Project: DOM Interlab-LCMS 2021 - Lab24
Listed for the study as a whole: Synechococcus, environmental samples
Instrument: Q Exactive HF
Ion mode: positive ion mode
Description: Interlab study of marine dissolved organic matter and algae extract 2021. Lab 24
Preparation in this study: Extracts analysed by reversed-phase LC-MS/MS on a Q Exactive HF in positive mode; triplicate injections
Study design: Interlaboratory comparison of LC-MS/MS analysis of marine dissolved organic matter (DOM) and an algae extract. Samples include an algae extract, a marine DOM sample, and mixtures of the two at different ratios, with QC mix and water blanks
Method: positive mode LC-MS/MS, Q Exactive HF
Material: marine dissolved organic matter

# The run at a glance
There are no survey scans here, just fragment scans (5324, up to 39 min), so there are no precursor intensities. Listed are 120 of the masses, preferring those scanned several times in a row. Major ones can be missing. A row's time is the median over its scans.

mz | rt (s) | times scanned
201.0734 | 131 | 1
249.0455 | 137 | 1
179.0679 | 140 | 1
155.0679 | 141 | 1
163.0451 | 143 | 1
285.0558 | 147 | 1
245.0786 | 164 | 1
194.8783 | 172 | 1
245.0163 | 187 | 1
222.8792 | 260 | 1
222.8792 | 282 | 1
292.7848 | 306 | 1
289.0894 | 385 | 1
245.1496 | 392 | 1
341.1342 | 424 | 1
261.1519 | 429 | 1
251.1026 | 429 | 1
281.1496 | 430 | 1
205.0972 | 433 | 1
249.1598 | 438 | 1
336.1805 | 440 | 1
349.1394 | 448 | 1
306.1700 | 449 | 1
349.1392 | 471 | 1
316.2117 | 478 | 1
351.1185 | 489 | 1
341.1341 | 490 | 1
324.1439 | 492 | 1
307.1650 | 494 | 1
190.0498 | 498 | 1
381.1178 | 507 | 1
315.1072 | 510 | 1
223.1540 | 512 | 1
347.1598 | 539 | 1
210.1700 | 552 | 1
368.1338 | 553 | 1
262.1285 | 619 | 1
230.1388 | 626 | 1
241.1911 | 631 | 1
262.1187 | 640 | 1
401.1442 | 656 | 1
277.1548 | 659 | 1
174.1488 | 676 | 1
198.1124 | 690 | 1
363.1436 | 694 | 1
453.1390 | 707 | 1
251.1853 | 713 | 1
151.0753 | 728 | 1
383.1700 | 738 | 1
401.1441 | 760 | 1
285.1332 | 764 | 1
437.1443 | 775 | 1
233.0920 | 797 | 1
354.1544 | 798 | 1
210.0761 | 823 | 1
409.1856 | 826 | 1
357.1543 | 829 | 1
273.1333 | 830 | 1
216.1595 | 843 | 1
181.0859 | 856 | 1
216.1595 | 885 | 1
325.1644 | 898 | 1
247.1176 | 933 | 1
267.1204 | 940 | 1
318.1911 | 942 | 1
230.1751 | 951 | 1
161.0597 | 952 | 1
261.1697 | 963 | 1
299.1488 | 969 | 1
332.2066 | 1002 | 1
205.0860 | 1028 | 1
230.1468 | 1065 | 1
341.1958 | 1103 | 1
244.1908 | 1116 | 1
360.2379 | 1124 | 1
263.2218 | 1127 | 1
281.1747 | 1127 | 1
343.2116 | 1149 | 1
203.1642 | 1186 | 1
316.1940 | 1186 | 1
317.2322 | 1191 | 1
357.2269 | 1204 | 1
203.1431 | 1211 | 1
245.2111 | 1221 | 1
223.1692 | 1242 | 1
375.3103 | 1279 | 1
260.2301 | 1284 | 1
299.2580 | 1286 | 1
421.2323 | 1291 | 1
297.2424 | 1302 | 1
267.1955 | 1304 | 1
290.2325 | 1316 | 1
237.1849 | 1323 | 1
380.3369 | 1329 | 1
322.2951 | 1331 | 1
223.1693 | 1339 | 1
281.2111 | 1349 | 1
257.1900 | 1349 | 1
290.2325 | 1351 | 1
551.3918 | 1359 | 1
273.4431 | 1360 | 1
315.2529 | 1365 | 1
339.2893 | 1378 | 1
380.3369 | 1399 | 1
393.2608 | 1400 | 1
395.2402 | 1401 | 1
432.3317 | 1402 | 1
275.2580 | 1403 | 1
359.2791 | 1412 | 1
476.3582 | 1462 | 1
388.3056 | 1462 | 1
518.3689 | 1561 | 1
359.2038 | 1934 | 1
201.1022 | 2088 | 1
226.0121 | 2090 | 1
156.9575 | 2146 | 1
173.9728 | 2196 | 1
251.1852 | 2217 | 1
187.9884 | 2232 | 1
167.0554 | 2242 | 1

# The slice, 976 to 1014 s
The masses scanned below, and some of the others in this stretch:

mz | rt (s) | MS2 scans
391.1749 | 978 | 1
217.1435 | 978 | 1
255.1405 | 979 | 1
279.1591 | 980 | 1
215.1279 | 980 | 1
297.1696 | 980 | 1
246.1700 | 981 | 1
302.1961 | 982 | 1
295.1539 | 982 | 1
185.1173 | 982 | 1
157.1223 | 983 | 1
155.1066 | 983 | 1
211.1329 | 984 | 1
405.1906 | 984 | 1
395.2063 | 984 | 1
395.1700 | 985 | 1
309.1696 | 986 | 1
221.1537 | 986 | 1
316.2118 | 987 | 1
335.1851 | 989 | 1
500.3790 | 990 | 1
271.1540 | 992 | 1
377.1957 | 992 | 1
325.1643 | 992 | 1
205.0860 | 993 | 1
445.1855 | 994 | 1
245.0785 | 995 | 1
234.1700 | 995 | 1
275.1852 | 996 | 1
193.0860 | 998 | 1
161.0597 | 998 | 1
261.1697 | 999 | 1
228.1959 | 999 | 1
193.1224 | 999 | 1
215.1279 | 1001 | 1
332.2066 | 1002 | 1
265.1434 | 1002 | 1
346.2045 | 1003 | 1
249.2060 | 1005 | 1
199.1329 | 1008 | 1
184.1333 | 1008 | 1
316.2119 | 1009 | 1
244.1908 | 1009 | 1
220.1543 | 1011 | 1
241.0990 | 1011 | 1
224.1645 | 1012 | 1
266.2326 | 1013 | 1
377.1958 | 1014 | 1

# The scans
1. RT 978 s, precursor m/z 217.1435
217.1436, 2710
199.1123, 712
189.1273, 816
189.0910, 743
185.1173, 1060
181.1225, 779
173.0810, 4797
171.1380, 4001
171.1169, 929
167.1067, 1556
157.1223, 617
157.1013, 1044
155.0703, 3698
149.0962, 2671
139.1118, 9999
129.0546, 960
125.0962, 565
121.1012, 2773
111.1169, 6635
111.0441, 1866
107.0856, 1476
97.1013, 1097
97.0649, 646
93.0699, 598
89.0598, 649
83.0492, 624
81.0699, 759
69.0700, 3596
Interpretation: Tentatively 10-Methoxy-10-oxodecanoic acid, COC(=O)CCCCCCCCC(=O)O or a related isomer (C11H20O4, [M+H]+). Estimated probability 0.68.
Possible structures for C11H20O4 [M+H]+ (probability):
10-Methoxy-10-oxodecanoic acid, COC(=O)CCCCCCCCC(=O)O, p=16%
Undecanedioic acid, O=C(O)CCCCCCCCCC(=O)O, p=5%
something else, p=79%
Peak formulas, by exact mass:
69.0700: C5H9+
81.0699: C6H9+
83.0492: C5H7O+
89.0598: C4H9O2+
93.0699: C7H9+
97.0649: C6H9O+
97.1013: C7H13+
107.0856: C8H11+
111.0441: C6H7O2+
111.1169: C8H15+
121.1012: C9H13+
125.0962: C8H13O+
129.0546: C6H9O3+
139.1118: C9H15O+
149.0962: C10H13O+
155.0703: C8H11O3+
157.1223: C9H17O2+
167.1067: C10H15O2+
171.1380: C10H19O2+
173.0810: C8H13O4+
181.1225: C11H17O2+
185.1173: C10H17O3+
217.1436: C11H21O4+ (precursor)

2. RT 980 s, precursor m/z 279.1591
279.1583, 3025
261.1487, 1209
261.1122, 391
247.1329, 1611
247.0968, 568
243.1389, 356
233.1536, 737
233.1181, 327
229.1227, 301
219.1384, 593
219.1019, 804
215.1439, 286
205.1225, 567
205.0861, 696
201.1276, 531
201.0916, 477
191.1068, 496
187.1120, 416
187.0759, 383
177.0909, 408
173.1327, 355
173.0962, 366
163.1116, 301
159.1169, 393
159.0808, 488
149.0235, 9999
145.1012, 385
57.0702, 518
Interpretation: Composition C16H23O4+; not identified further. Estimated probability 1.00.
Peak formulas, by exact mass:
57.0702: C4H9+
149.0235: C8H5O3+
159.0808: C11H11O+
177.0909: C11H13O2+
187.1120: C13H15O+
191.1068: C12H15O2+
201.0916: C13H13O2+
201.1276: C14H17O+
205.0861: C12H13O3+
205.1225: C13H17O2+
219.1019: C13H15O3+
219.1384: C14H19O2+
233.1536: C15H21O2+
247.1329: C15H19O3+
261.1487: C16H21O3+
279.1583: C16H23O4+ (precursor)

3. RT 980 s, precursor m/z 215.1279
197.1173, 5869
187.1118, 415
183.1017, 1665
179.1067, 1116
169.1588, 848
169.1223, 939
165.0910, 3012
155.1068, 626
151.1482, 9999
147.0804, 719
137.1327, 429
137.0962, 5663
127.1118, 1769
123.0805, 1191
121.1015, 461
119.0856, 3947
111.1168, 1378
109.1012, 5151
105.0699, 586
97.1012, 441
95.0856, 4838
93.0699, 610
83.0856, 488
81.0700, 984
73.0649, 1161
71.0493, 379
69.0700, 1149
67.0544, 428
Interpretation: Composition C11H19O4+; not identified further. Estimated probability 1.00.
Peak formulas, by exact mass:
67.0544: C5H7+
69.0700: C5H9+
73.0649: C4H9O+
81.0700: C6H9+
83.0856: C6H11+
93.0699: C7H9+
95.0856: C7H11+
97.1012: C7H13+
105.0699: C8H9+
109.1012: C8H13+
111.1168: C8H15+
119.0856: C9H11+
121.1015: C9H13+
123.0805: C8H11O+
127.1118: C8H15O+
137.0962: C9H13O+
137.1327: C10H17+
147.0804: C10H11O+
155.1068: C9H15O2+
165.0910: C10H13O2+
169.1223: C10H17O2+
179.1067: C11H15O2+
183.1017: C10H15O3+
197.1173: C11H17O3+

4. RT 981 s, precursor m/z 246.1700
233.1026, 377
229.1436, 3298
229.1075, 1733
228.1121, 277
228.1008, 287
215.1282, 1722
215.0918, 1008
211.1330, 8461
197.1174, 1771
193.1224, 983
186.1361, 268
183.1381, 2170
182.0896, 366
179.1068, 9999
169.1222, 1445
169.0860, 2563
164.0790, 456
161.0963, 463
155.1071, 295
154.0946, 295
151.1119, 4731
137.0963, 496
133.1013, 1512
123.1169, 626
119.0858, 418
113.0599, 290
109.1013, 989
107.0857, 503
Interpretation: Composition C12H24NO4+; not identified further. Estimated probability 1.00.
Peak formulas, by exact mass:
107.0857: C8H11+
109.1013: C8H13+
119.0858: C9H11+
123.1169: C9H15+
133.1013: C10H13+
137.0963: C9H13O+
151.1119: C10H15O+
161.0963: C11H13O+
169.0860: C9H13O3+
169.1222: C10H17O2+
179.1068: C11H15O2+
183.1381: C11H19O2+
193.1224: C12H17O2+
197.1174: C11H17O3+
211.1330: C12H19O3+
215.1282: C11H19O4+
229.1436: C12H21O4+

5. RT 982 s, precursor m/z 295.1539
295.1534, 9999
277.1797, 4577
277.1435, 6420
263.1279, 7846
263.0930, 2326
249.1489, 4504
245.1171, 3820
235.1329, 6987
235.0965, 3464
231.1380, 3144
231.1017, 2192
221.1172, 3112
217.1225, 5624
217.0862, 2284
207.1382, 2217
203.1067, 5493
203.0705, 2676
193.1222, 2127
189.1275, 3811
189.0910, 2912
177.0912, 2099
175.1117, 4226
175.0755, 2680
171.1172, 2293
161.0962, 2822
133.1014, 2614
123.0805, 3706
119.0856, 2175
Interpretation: C16H23O5+; most likely C16H22O5 as [M+H]+. No structure assigned. Estimated probability 0.85.
Peak formulas, by exact mass:
119.0856: C9H11+
123.0805: C8H11O+
133.1014: C10H13+
161.0962: C11H13O+
171.1172: C13H15+
175.0755: C11H11O2+
175.1117: C12H15O+
177.0912: C11H13O2+
189.0910: C12H13O2+
189.1275: C13H17O+
193.1222: C12H17O2+
203.1067: C13H15O2+
207.1382: C13H19O2+
217.0862: C13H13O3+
217.1225: C14H17O2+
221.1172: C13H17O3+
231.1017: C14H15O3+
231.1380: C15H19O2+
235.0965: C13H15O4+
235.1329: C14H19O3+
245.1171: C15H17O3+
249.1489: C15H21O3+
263.1279: C15H19O4+
277.1435: C16H21O4+
295.1534: C16H23O5+ (precursor)

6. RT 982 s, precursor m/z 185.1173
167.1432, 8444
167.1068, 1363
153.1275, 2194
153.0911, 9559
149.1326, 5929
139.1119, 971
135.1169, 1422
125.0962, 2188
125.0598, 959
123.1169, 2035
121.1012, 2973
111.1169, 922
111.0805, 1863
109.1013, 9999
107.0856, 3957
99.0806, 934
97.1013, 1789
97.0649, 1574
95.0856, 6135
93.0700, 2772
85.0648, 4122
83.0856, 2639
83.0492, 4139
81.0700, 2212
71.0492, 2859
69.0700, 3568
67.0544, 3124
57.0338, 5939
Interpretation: C10H17O3+; most likely C10H16O3 as [M+H]+. No structure assigned. Estimated probability 0.88.
Peak formulas, by exact mass:
57.0338: C3H5O+
67.0544: C5H7+
69.0700: C5H9+
71.0492: C4H7O+
81.0700: C6H9+
83.0492: C5H7O+
83.0856: C6H11+
85.0648: C5H9O+
93.0700: C7H9+
95.0856: C7H11+
97.0649: C6H9O+
97.1013: C7H13+
99.0806: C6H11O+
107.0856: C8H11+
109.1013: C8H13+
111.0805: C7H11O+
111.1169: C8H15+
121.1012: C9H13+
123.1169: C9H15+
125.0598: C7H9O2+
125.0962: C8H13O+
139.1119: C9H15O+
153.0911: C9H13O2+
167.1068: C10H15O2+

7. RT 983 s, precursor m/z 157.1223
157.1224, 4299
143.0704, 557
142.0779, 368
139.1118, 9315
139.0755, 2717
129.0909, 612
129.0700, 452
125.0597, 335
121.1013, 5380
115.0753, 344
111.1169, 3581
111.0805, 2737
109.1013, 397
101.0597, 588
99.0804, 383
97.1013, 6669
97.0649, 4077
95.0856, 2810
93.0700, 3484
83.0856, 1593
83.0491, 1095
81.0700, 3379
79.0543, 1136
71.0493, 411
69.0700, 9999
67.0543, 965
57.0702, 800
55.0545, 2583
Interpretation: C9H17O2+; most likely C9H16O2 as [M+H]+. No structure assigned. Estimated probability 0.94. Class: Lactones.
Possible structures for C9H16O2 [M+H]+ (probability):
Hept-trans-2-en-1-yl acetate, CCCCC=CCOC(C)=O, p=3%
hex-2-en-1-yl propanoate, CCCC=CCOC(=O)CC, p=3%
Delta-nonalactone, CCCCC1CCCC(=O)O1, p=3%
Allyl hexanoate, C=CCOC(=O)CCCCC, p=3%
something else, p=88%
Peak formulas, by exact mass:
55.0545: C4H7+
57.0702: C4H9+
67.0543: C5H7+
69.0700: C5H9+
71.0493: C4H7O+
79.0543: C6H7+
81.0700: C6H9+
83.0491: C5H7O+
83.0856: C6H11+
93.0700: C7H9+
95.0856: C7H11+
97.0649: C6H9O+
97.1013: C7H13+
101.0597: C5H9O2+
111.0805: C7H11O+
111.1169: C8H15+
121.1013: C9H13+
129.0909: C7H13O2+
139.1118: C9H15O+
157.1224: C9H17O2+ (precursor)

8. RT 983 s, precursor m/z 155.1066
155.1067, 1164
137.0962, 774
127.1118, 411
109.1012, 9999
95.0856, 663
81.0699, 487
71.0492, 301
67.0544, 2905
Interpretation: Composition C9H15O2+; not identified further. Estimated probability 1.00.
Peak formulas, by exact mass:
67.0544: C5H7+
81.0699: C6H9+
95.0856: C7H11+
109.1012: C8H13+
127.1118: C8H15O+
137.0962: C9H13O+
155.1067: C9H15O2+ (precursor)

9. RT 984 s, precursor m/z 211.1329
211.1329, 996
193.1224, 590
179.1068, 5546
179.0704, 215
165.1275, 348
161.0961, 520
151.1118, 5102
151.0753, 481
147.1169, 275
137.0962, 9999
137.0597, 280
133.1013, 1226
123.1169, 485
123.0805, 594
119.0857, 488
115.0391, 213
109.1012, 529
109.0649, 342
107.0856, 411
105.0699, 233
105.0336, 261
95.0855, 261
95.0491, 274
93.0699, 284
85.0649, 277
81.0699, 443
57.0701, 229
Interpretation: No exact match. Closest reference: Methyl jasmonate, CCC=CCC1C(=O)CCC1CC(=O)OC ([M+H]+ 225.1485), shifted by -14.0157 (-CH2). So [M+H]+ of C12H18O3. Reads as one CH2 fewer (demethylated form or lower homolog). The formula is firmer than the structure.
Peak formulas, by exact mass:
57.0701: C4H9+
81.0699: C6H9+
85.0649: C5H9O+
93.0699: C7H9+
95.0491: C6H7O+
95.0855: C7H11+
105.0699: C8H9+
107.0856: C8H11+
109.0649: C7H9O+
109.1012: C8H13+
119.0857: C9H11+
123.0805: C8H11O+
123.1169: C9H15+
133.1013: C10H13+
137.0597: C8H9O2+
137.0962: C9H13O+
147.1169: C11H15+
151.0753: C9H11O2+
151.1118: C10H15O+
161.0961: C11H13O+
165.1275: C11H17O+
179.1068: C11H15O2+
193.1224: C12H17O2+
211.1329: C12H19O3+ (precursor)

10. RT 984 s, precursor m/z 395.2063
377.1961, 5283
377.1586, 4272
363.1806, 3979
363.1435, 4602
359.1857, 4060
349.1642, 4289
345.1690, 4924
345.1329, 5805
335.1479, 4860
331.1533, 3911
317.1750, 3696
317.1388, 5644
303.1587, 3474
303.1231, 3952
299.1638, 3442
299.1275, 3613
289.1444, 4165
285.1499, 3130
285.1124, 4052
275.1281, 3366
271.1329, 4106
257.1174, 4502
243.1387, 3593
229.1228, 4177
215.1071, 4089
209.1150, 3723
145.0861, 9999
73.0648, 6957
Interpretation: C21H31O7+; most likely C21H30O7 as [M+H]+. No structure assigned. Estimated probability 0.86.
Peak formulas, by exact mass:
73.0648: C4H9O+
145.0861: C7H13O3+
215.1071: C14H15O2+
229.1228: C15H17O2+
243.1387: C16H19O2+
275.1281: C16H19O4+
289.1444: C17H21O4+
299.1275: C18H19O4+
299.1638: C19H23O3+
303.1587: C18H23O4+
317.1388: C18H21O5+
317.1750: C19H25O4+
331.1533: C19H23O5+
345.1690: C20H25O5+
349.1642: C19H25O6+
359.1857: C21H27O5+
363.1806: C20H27O6+
377.1961: C21H29O6+

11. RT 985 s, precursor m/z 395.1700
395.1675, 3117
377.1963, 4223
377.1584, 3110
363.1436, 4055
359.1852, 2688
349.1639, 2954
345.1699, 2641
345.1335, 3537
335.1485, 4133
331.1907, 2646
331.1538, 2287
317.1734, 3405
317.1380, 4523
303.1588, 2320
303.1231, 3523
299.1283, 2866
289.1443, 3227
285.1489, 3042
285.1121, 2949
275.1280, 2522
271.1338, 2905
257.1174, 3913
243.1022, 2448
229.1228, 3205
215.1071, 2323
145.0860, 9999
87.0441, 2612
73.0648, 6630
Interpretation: C20H27O8+; most likely C20H26O8 as [M+H]+. No structure assigned. Estimated probability 0.87.
Possible structures for C20H26O8 [M+H]+ (probability):
COC(=O)C(C)C1OC(=O)C=C2C1C(O)C1OC(=O)C3(C)CCC(O)C2(C)C13, p=16%
C=C1CC2OC(=O)C(C)C2C(CC(=O)O)(C(=O)OC)C1CCC(C)=CC(=O)O, p=11%
something else, p=73%
Peak formulas, by exact mass:
73.0648: C4H9O+
87.0441: C4H7O2+
145.0860: C7H13O3+
215.1071: C14H15O2+
229.1228: C15H17O2+
243.1022: C15H15O3+
257.1174: C16H17O3+
271.1338: C17H19O3+
275.1280: C16H19O4+
285.1121: C17H17O4+
285.1489: C18H21O3+
289.1443: C17H21O4+
299.1283: C18H19O4+
303.1231: C17H19O5+
303.1588: C18H23O4+
317.1380: C18H21O5+
331.1538: C19H23O5+
335.1485: C18H23O6+
345.1335: C19H21O6+
349.1639: C19H25O6+
363.1436: C19H23O7+
395.1675: C20H27O8+ (precursor)

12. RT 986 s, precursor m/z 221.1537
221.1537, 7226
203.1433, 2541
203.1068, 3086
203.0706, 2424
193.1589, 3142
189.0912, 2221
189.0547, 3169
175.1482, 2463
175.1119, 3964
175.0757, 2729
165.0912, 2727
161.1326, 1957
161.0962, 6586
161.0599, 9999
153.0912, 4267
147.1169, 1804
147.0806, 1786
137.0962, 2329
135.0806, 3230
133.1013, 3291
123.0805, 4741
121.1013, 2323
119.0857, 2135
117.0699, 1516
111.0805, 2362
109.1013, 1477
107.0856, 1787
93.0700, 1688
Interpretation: Composition C14H21O2+; not identified further. Estimated probability 1.00.
Peak formulas, by exact mass:
93.0700: C7H9+
107.0856: C8H11+
109.1013: C8H13+
111.0805: C7H11O+
117.0699: C9H9+
119.0857: C9H11+
121.1013: C9H13+
123.0805: C8H11O+
133.1013: C10H13+
135.0806: C9H11O+
137.0962: C9H13O+
147.0806: C10H11O+
147.1169: C11H15+
153.0912: C9H13O2+
161.0962: C11H13O+
161.1326: C12H17+
165.0912: C10H13O2+
175.1119: C12H15O+
175.1482: C13H19+
193.1589: C13H21O+
203.1433: C14H19O+
221.1537: C14H21O2+ (precursor)

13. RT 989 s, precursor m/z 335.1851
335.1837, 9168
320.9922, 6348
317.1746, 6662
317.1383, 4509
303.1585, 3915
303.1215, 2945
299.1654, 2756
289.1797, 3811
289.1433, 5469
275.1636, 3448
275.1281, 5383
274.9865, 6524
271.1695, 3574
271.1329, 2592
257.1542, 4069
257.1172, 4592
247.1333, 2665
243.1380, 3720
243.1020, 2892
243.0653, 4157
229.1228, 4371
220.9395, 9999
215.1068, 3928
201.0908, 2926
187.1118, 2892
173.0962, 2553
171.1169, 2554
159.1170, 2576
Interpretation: Best ion formula, uncertain: C19H27O5+. Estimated probability 0.82.
Peak formulas, by exact mass:
159.1170: C12H15+
171.1169: C13H15+
173.0962: C12H13O+
187.1118: C13H15O+
201.0908: C13H13O2+
215.1068: C14H15O2+
229.1228: C15H17O2+
243.1380: C16H19O2+
247.1333: C15H19O3+
257.1172: C16H17O3+
257.1542: C17H21O2+
271.1329: C17H19O3+
271.1695: C18H23O2+
275.1281: C16H19O4+
275.1636: C17H23O3+
289.1433: C17H21O4+
289.1797: C18H25O3+
303.1585: C18H23O4+
317.1746: C19H25O4+
335.1837: C19H27O5+ (precursor)

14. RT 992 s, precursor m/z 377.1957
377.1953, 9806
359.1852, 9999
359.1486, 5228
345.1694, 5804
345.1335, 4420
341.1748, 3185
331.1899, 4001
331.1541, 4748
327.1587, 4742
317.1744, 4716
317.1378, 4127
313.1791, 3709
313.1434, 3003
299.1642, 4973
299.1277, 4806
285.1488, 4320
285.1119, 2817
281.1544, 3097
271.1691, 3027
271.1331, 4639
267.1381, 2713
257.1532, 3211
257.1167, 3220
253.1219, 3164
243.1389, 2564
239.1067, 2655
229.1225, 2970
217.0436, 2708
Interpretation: C21H29O6+; most likely C21H28O6 as [M+H]+. No structure assigned. Estimated probability 0.83.
Possible structures for C21H28O6 [M+H]+ (probability):
COC1=C(C)C2CC(=O)OC3CC4C(C)CC(=O)C(O)C4(C)C(C1=O)C32C, p=6%
COC1=CC(C)C2CC3OC(=O)CC4C(C)C(=O)C(O)C(C2(C)C1=O)C34C, p=5%
something else, p=89%
Peak formulas, by exact mass:
229.1225: C15H17O2+
243.1389: C16H19O2+
257.1167: C16H17O3+
257.1532: C17H21O2+
267.1381: C18H19O2+
271.1331: C17H19O3+
271.1691: C18H23O2+
281.1544: C19H21O2+
285.1488: C18H21O3+
299.1277: C18H19O4+
299.1642: C19H23O3+
313.1434: C19H21O4+
313.1791: C20H25O3+
317.1378: C18H21O5+
317.1744: C19H25O4+
327.1587: C20H23O4+
331.1541: C19H23O5+
331.1899: C20H27O4+
341.1748: C21H25O4+
345.1694: C20H25O5+
359.1852: C21H27O5+
377.1953: C21H29O6+ (precursor)

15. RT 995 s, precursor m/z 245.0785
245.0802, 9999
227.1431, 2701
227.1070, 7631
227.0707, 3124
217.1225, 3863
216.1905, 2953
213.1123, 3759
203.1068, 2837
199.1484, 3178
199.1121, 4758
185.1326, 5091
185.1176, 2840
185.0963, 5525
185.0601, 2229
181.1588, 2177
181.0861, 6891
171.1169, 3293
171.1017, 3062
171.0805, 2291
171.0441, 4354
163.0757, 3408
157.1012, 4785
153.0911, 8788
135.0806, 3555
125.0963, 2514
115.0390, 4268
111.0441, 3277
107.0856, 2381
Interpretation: Best ion formula, uncertain: C12H14NaO4+. This ion alone may not settle the call.

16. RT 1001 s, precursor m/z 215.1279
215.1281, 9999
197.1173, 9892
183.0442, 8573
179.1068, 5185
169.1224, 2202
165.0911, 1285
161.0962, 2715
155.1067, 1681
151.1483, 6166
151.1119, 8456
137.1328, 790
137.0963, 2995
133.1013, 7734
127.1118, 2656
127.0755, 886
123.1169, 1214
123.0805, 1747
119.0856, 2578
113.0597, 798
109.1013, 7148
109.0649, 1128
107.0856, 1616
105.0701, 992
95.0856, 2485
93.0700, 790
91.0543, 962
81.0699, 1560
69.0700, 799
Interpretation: C11H19O4+; most likely C11H18O4 as [M+H]+. No structure assigned. Estimated probability 0.86.
Peak formulas, by exact mass:
69.0700: C5H9+
81.0699: C6H9+
91.0543: C7H7+
93.0700: C7H9+
95.0856: C7H11+
105.0701: C8H9+
107.0856: C8H11+
109.0649: C7H9O+
109.1013: C8H13+
113.0597: C6H9O2+
119.0856: C9H11+
123.0805: C8H11O+
123.1169: C9H15+
127.0755: C7H11O2+
127.1118: C8H15O+
133.1013: C10H13+
137.0963: C9H13O+
137.1328: C10H17+
151.1119: C10H15O+
155.1067: C9H15O2+
161.0962: C11H13O+
165.0911: C10H13O2+
169.1224: C10H17O2+
179.1068: C11H15O2+
197.1173: C11H17O3+
215.1281: C11H19O4+ (precursor)

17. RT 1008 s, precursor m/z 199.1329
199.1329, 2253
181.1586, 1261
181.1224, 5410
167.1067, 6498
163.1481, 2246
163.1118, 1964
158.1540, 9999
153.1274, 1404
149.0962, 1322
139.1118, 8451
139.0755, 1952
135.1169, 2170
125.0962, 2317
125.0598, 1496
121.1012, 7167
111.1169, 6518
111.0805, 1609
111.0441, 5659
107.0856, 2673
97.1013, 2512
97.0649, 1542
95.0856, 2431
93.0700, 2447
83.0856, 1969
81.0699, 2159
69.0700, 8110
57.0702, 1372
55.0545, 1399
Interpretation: Composition C11H19O3+; not identified further. Estimated probability 1.00.
Peak formulas, by exact mass:
55.0545: C4H7+
57.0702: C4H9+
69.0700: C5H9+
81.0699: C6H9+
83.0856: C6H11+
93.0700: C7H9+
95.0856: C7H11+
97.0649: C6H9O+
97.1013: C7H13+
107.0856: C8H11+
111.0441: C6H7O2+
111.0805: C7H11O+
111.1169: C8H15+
121.1012: C9H13+
125.0598: C7H9O2+
125.0962: C8H13O+
135.1169: C10H15+
139.0755: C8H11O2+
139.1118: C9H15O+
149.0962: C10H13O+
153.1274: C10H17O+
163.1118: C11H15O+
167.1067: C10H15O2+
181.1224: C11H17O2+
199.1329: C11H19O3+ (precursor)

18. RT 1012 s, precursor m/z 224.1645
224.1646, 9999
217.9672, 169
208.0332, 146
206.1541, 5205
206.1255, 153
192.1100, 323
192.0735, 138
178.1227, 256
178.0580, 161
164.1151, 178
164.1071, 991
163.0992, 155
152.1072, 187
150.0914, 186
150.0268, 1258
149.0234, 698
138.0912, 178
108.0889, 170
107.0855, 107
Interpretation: C13H22NO2+; most likely C13H21NO2 as [M+H]+. No structure assigned. This scan alone may not settle the call. Estimated probability 0.81.
Peak formulas, by exact mass:
164.1071: C10H14NO+
178.1227: C11H16NO+
206.1541: C13H20NO+
224.1646: C13H22NO2+ (precursor)

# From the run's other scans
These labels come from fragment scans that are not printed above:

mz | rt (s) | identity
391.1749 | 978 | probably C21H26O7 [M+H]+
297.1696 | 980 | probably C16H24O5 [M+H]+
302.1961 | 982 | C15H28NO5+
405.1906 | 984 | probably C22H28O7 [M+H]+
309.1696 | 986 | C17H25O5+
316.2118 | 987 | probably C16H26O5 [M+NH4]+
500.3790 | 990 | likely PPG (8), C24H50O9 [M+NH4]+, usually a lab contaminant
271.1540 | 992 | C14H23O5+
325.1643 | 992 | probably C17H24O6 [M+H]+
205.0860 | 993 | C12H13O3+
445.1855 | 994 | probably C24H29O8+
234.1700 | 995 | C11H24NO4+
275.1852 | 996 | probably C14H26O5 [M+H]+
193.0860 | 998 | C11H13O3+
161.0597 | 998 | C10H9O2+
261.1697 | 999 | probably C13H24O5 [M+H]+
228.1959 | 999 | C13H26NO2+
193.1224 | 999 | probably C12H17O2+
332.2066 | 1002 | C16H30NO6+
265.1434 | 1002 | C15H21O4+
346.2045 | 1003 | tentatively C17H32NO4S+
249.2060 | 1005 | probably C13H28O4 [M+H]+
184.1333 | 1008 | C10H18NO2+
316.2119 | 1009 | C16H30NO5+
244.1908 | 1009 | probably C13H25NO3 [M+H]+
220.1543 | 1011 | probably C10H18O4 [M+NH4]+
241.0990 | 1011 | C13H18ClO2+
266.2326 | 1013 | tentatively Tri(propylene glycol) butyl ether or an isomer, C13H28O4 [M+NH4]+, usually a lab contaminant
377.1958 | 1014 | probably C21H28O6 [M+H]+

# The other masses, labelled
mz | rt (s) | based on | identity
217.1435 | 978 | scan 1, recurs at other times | tentatively 10-Methoxy-10-oxodecanoic acid or an isomer, C11H20O4 [M+H]+, usually a lab contaminant (perhaps background, or a peak's tail)
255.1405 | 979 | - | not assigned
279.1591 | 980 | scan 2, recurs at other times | C16H23O4+ (perhaps background, or a peak's tail)
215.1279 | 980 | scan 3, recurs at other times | C11H19O4+ (perhaps background, or a peak's tail)
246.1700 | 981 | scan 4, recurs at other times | C12H24NO4+ (perhaps background, or a peak's tail)
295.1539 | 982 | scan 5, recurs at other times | probably C16H22O5 [M+H]+ (perhaps background, or a peak's tail)
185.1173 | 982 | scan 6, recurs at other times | probably C10H16O3 [M+H]+ (perhaps background, or a peak's tail)
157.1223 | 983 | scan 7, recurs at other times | probably C9H16O2 [M+H]+ (perhaps background, or a peak's tail)
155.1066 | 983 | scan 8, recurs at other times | C9H15O2+ (perhaps background, or a peak's tail)
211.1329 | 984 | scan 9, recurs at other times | probably C12H18O3 [M+H]+ (perhaps background, or a peak's tail)
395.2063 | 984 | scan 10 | probably C21H30O7 [M+H]+
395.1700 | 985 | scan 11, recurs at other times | probably C20H26O8 [M+H]+ (perhaps background, or a peak's tail)
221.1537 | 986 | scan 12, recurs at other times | C14H21O2+ (perhaps background, or a peak's tail)
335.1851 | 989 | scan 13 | tentatively C19H27O5+
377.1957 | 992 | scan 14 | probably C21H28O6 [M+H]+
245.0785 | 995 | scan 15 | tentatively C12H14NaO4+
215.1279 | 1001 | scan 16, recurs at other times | probably C11H18O4 [M+H]+ (perhaps background, or a peak's tail)
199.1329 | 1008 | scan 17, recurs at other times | C11H19O3+ (perhaps background, or a peak's tail)
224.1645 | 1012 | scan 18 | probably C13H21NO2 [M+H]+